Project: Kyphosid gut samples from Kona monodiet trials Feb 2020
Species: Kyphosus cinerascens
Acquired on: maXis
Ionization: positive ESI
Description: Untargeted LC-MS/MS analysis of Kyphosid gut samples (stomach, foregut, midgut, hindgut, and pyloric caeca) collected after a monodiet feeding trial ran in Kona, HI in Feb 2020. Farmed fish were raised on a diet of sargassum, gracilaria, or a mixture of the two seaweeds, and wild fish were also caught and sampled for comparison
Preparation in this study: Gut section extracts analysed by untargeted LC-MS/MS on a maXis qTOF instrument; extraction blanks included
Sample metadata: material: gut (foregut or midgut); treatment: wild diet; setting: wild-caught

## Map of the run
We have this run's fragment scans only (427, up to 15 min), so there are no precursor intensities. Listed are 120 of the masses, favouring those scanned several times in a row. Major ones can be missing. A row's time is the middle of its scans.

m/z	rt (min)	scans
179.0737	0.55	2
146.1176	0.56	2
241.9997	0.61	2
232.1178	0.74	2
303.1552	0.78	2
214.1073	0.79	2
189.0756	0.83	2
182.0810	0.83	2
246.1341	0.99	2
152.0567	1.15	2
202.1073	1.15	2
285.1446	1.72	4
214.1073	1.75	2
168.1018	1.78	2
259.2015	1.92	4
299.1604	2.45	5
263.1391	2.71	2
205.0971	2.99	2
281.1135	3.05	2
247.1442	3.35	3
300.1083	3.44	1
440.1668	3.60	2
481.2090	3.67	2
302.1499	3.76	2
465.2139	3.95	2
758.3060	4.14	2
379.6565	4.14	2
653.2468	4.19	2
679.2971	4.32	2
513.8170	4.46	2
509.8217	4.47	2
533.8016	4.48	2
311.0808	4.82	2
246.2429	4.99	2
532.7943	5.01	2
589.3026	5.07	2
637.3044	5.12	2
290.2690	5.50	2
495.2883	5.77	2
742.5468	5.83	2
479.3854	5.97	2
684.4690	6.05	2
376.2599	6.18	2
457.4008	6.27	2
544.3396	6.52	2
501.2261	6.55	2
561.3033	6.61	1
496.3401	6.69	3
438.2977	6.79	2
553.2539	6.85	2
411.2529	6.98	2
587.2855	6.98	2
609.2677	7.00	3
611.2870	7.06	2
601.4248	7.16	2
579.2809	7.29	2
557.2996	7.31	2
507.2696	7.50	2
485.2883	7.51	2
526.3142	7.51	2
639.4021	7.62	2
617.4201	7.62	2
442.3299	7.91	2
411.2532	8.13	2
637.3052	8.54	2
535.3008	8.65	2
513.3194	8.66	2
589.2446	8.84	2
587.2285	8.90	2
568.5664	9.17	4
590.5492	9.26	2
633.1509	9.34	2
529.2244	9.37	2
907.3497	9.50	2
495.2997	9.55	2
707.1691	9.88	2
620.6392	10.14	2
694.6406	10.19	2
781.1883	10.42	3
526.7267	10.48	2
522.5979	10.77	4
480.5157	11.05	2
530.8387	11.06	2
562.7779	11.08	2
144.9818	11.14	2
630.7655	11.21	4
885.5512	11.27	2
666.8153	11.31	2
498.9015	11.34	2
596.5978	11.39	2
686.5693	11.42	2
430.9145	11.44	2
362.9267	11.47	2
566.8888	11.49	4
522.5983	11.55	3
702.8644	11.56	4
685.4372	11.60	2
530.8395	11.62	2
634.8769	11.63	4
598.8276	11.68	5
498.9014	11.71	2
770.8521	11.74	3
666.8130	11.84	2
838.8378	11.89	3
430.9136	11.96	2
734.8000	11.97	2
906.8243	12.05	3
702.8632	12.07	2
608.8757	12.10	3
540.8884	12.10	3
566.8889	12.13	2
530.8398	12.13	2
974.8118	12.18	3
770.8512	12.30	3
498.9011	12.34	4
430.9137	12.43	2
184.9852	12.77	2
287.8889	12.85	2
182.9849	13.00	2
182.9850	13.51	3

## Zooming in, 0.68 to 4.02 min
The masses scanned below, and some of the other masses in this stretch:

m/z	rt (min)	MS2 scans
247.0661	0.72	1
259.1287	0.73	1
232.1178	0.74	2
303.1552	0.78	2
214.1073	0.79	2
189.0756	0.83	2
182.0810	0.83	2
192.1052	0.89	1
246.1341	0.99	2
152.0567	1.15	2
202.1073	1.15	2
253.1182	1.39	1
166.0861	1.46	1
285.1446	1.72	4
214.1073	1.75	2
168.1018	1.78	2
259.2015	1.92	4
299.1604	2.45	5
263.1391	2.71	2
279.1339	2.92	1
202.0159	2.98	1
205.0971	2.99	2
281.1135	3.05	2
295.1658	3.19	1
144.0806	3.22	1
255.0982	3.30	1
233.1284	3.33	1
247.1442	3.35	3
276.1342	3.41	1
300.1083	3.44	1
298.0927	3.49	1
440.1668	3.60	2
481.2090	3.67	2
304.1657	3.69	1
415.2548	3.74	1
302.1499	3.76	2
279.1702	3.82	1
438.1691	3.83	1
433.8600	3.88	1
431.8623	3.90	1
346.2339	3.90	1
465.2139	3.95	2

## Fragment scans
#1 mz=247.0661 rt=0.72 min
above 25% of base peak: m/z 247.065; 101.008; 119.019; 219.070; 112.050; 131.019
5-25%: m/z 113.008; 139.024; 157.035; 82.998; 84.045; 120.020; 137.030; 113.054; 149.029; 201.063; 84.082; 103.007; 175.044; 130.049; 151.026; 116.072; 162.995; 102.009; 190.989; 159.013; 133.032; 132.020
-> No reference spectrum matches. No formula scored well. Losses from the precursor: CO to 219.070, C6H10O4 to 101.008.

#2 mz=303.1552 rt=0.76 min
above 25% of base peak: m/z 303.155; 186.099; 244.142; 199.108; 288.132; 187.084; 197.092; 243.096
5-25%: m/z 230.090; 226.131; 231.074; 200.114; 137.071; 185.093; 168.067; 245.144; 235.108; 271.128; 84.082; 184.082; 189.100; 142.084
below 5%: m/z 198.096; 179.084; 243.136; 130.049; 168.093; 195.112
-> Tentatively COC1=C(NCC(C)O)CC(O)(CO)CC1=NCC(=O)O or a related isomer (C13H22N2O6, [M+H]+).
Peak formulas, by exact mass: 130.049 C5H8NO3+ | 137.071 C7H9N2O+ | 184.082 C5H14NO6+ | 195.112 C10H15N2O2+ | 197.092 C9H13N2O3+ | 199.108 C9H15N2O3+ | 226.131 C11H18N2O3+• | 230.090 C9H14N2O5+• | 231.074 C9H13NO6+• | 235.108 C12H15N2O3+ | 271.128 C12H19N2O5+ (CH4O lost) | 288.132 C12H20N2O6+• | 303.155 C13H23N2O6+ (precursor)

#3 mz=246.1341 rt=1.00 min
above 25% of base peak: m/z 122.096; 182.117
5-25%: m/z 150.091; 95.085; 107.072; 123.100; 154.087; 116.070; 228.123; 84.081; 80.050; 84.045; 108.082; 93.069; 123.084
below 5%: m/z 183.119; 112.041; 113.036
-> C11H20NO5+; most likely C11H19NO5 as [M+H]+. No structure assigned. Likely class: Carboxylic acids and derivatives.
Peak formulas, by exact mass: 80.050 C5H6N+ | 84.045 C4H6NO+ | 84.081 C5H10N+ | 93.069 C7H9+ | 95.085 C7H11+ | 107.072 C7H9N+• | 116.070 C5H10NO2+ | 122.096 C8H12N+ | 150.091 C9H12NO+ | 154.087 C8H12NO2+ (C3H8O3 lost) | 182.117 C10H16NO2+ (CH2O2 + H2O lost) | 228.123 C11H18NO4+ (H2O lost)

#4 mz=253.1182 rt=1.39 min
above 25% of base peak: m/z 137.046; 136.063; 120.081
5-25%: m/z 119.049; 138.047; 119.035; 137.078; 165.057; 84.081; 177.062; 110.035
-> Ion formula probably C12H17N2O4+. The call may need more than this one scan.
Peak formulas, by exact mass: 84.081 C5H10N+ | 119.049 C8H7O+ | 120.081 C8H10N+ | 136.063 C7H8N2O+•

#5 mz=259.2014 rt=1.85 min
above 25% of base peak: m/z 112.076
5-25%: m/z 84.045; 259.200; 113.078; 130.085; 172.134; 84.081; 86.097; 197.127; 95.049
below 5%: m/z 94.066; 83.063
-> Ion formula probably C13H27N2O3+.
Peak formulas, by exact mass: 84.045 C4H6NO+ | 84.081 C5H10N+ | 86.097 C5H12N+ | 95.049 C6H7O+ | 112.076 C6H10NO+ | 172.134 C9H18NO2+ (C4H9NO lost) | 259.200 C13H27N2O3+ (precursor)

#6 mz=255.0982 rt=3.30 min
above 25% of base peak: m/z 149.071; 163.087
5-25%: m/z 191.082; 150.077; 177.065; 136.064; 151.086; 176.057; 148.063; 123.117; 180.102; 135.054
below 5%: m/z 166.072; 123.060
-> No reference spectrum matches. Candidate ion formulas, none certain: C11H15N2O5+, score 0.22. Losses from the precursor: CH2O2 + H2O to 191.082.

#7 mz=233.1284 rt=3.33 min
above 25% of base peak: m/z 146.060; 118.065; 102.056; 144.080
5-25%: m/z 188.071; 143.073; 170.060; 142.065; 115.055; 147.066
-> Tentatively 2-(dimethylamino)-3-(1H-indol-3-yl)propanoic acid, CN(C)C(Cc1c[nH]c2ccccc12)C(=O)O (C13H16N2O2, [M+H]+). Likely class: Indoles and derivatives.
Peak formulas, by exact mass: 102.056 C4H8NO2+ | 115.055 C9H7+ | 118.065 C8H8N+ | 142.065 C10H8N+ (C3H9NO2 lost) | 143.073 C10H9N+• | 144.080 C10H10N+ (C3H7NO2 lost) | 146.060 C9H8NO+ (C4H9NO lost) | 170.060 C11H8NO+ | 188.071 C11H10NO2+ (C2H7N lost)
Candidates for C13H16N2O2 [M+H]+, with the chance of each: 2-(dimethylamino)-3-(1H-indol-3-yl)propanoic acid, CN(C)C(Cc1c[nH]c2ccccc12)C(=O)O, p=64% | something else, p=36%

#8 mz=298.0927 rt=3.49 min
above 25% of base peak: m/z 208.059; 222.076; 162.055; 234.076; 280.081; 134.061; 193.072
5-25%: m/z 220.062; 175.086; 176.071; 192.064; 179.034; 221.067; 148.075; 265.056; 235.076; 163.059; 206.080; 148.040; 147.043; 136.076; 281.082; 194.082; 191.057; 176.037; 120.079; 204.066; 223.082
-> C13H16NO7+; most likely C13H15NO7 as [M+H]+. No structure assigned.
Peak formulas, by exact mass: 134.061 C8H8NO+ | 136.076 C8H10NO+ | 147.043 C9H7O2+ | 148.040 C8H6NO2+ | 148.075 C9H10NO+ | 162.055 C9H8NO2+ | 176.071 C10H10NO2+ | 179.034 C9H7O4+ | 193.072 C10H11NO3+• | 194.082 C10H12NO3+ | 204.066 C11H10NO3+ (C2H6O4 lost) | 221.067 C11H11NO4+• | 222.076 C11H12NO4+ (C2H4O3 lost) | 234.076 C12H12NO4+ (CH2O2 + H2O lost) | 280.081 C13H14NO6+ (H2O lost)

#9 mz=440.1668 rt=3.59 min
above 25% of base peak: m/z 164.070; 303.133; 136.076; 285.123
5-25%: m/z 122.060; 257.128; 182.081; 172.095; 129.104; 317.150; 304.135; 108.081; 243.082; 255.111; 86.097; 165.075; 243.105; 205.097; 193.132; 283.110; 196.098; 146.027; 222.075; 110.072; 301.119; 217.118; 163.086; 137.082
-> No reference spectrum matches. Candidate ion formulas, none certain: C19H26N3O9+, score 0.41. Small ions: 136.076 C8H10NO+, 122.060 C7H8NO+, 110.072 C5H8N3+, 108.081 C7H10N+.

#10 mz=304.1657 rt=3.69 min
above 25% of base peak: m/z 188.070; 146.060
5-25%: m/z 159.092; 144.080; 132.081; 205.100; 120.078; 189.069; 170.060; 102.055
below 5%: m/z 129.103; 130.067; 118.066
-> Tentatively Val-trp, CC(C)C(N)C(=O)NC(Cc1c[nH]c2ccccc12)C(=O)O or a related isomer (C16H21N3O3, [M+H]+).
Peak formulas, by exact mass: 102.055 C4H8NO2+ | 118.066 C8H8N+ | 129.103 C6H13N2O+ | 132.081 C9H10N+ | 144.080 C10H10N+ | 146.060 C9H8NO+ | 159.092 C10H11N2+ | 170.060 C11H8NO+ | 188.070 C11H10NO2+

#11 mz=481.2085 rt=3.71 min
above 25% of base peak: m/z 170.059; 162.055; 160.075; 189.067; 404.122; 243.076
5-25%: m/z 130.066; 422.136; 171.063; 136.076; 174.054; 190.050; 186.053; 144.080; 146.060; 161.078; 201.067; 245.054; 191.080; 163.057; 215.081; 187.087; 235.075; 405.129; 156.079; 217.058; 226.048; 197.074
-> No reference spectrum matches. No formula scored well. Losses from the precursor: C3H9N to 422.136. Small ions: 136.076 C8H10NO+, 130.066 C9H8N+.

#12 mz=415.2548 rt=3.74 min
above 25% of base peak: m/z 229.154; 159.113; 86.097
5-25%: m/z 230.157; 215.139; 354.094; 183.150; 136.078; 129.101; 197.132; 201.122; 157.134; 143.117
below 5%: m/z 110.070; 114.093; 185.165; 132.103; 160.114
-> Tentatively CCC(C)C(NC(=O)C1CCCN1C(=O)C(NC(=O)C(N)CO)C(C)C)C(=O)O or a related isomer (C19H34N4O6, [M+H]+).
Peak formulas, by exact mass: 86.097 C5H12N+ | 110.070 C5H8N3+ | 132.103 C6H14NO2+ | 143.117 C7H15N2O+ | 157.134 C8H17N2O+ | 159.113 C7H15N2O2+ | 183.150 C10H19N2O+ | 185.165 C10H21N2O+ | 197.132 C15H17+ | 201.122 C9H17N2O3+ | 215.139 C10H19N2O3+ | 229.154 C11H21N2O3+
Candidates for C19H34N4O6 [M+H]+, with the chance of each: CCC(C)C(NC(=O)C1CCCN1C(=O)C(NC(=O)C(N)CO)C(C)C)C(=O)O, p=26% | CC(C)CC(NC(=O)C1CCCN1C(=O)C(NC(=O)C(N)CO)C(C)C)C(=O)O (in silico), p=6% | something else, p=68%

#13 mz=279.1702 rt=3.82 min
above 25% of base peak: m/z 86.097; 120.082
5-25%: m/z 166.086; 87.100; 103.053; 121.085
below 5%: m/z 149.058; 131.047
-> C15H23N2O3+; most likely C15H22N2O3 as [M+H]+. No structure assigned. Likely class: Carboxylic acids and derivatives. This scan alone may not settle the call.
Peak formulas, by exact mass: 86.097 C5H12N+ | 166.086 C9H12NO2+

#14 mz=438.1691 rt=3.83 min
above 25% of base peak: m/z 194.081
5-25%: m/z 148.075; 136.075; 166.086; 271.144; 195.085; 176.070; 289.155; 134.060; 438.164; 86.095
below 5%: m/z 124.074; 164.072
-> C20H28N3O6S+; most likely C20H27N3O6S as [M+H]+. No structure assigned.
Peak formulas, by exact mass: 86.095 C5H12N+ | 134.060 C8H8NO+ | 136.075 C8H10NO+ | 148.075 C9H10NO+ | 166.086 C9H12NO2+ | 176.070 C10H10NO2+ | 194.081 C10H12NO3+ | 271.144 C16H19N2O2+ | 289.155 C16H21N2O3+ | 438.164 C20H28N3O6S+ (precursor)

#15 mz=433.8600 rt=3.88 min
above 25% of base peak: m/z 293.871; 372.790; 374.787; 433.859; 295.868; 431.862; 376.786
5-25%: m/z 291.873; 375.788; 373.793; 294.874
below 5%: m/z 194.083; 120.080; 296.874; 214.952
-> Likely inorganic or metal-containing ion.

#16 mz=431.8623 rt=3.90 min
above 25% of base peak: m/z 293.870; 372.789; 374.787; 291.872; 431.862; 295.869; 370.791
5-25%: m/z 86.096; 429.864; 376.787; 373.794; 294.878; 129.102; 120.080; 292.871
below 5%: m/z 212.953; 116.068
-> Likely inorganic or metal-containing ion.

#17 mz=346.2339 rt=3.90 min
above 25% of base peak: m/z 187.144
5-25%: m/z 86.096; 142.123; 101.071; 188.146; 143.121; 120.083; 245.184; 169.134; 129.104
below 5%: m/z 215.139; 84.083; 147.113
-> C16H32N3O5+; most likely C16H31N3O5 as [M+H]+. No structure assigned.
Peak formulas, by exact mass: 86.096 C5H12N+ | 101.071 C4H9N2O+ | 142.123 C8H16NO+ | 147.113 C6H15N2O2+ | 169.134 C9H17N2O+ | 187.144 C9H19N2O2+ | 215.139 C10H19N2O3+
Candidates for C16H31N3O5 [M+H]+, with the chance of each: Thr-Ile-Leu, CCC(C)C(NC(=O)C(N)C(C)O)C(=O)NC(CC(C)C)C(=O)O, p=10% | Thr-Ile-Ile, CCC(C)C(NC(=O)C(NC(=O)C(N)C(C)O)C(C)CC)C(=O)O, p=8% | Thr-Leu-Ile, CCC(C)C(NC(=O)C(CC(C)C)NC(=O)C(N)C(C)O)C(=O)O, p=5% | Thr-Leu-Leu, CC(C)CC(NC(=O)C(CC(C)C)NC(=O)C(N)C(C)O)C(=O)O, p=4% | something else, p=73%

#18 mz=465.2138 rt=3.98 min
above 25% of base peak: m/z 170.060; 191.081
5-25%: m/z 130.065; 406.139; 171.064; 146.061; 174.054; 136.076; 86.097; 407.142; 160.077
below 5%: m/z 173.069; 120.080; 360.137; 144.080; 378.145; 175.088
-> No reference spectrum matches. No formula scored well. Losses from the precursor: C3H9N to 406.139. Small ions: 136.076 C8H10NO+, 130.065 C9H8N+, 86.097 C5H12N+.

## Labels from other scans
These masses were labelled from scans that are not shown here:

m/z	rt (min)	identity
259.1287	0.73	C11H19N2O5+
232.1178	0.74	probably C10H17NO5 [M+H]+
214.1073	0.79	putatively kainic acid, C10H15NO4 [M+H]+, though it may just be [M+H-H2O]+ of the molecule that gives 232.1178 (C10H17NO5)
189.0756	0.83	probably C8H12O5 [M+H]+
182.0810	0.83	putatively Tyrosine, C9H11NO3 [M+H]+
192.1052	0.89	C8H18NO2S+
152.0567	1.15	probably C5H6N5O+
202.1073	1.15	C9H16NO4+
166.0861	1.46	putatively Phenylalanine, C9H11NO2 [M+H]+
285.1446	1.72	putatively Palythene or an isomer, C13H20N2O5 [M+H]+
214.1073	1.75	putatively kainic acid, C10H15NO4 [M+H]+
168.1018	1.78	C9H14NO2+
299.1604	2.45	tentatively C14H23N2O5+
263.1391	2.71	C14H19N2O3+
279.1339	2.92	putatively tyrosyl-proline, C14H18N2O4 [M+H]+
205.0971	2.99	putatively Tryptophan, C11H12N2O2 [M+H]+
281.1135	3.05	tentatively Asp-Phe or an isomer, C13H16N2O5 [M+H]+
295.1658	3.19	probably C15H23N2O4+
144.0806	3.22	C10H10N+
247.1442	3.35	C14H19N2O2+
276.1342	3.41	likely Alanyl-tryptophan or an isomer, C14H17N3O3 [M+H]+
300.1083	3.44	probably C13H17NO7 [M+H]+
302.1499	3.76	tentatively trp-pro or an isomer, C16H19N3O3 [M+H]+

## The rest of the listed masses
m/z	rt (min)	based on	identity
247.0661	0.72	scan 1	unlabelled
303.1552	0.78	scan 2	tentatively COC1=C(NCC(C)O)CC(O)(CO)CC1=NCC(=O)O or an isomer, C13H22N2O6 [M+H]+
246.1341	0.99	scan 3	probably C11H19NO5 [M+H]+
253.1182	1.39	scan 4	tentatively C12H17N2O4+
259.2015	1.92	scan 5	tentatively C13H27N2O3+
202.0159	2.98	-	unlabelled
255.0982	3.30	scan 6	unlabelled
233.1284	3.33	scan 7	tentatively 2-(dimethylamino)-3-(1H-indol-3-yl)propanoic acid, C13H16N2O2 [M+H]+
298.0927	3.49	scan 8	probably C13H15NO7 [M+H]+
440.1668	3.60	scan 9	unlabelled
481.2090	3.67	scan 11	unlabelled
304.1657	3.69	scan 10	tentatively Val-trp or an isomer, C16H21N3O3 [M+H]+
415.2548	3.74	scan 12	tentatively CCC(C)C(NC(=O)C1CCCN1C(=O)C(NC(=O)C(N)CO)C(C)C)C(=O)O or an isomer, C19H34N4O6 [M+H]+
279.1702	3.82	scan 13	probably C15H22N2O3 [M+H]+
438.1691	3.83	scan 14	probably C20H27N3O6S [M+H]+
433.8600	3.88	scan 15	probably an inorganic or metal-containing ion
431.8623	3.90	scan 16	probably an inorganic or metal-containing ion
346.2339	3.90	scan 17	probably C16H31N3O5 [M+H]+
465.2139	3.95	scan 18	unlabelled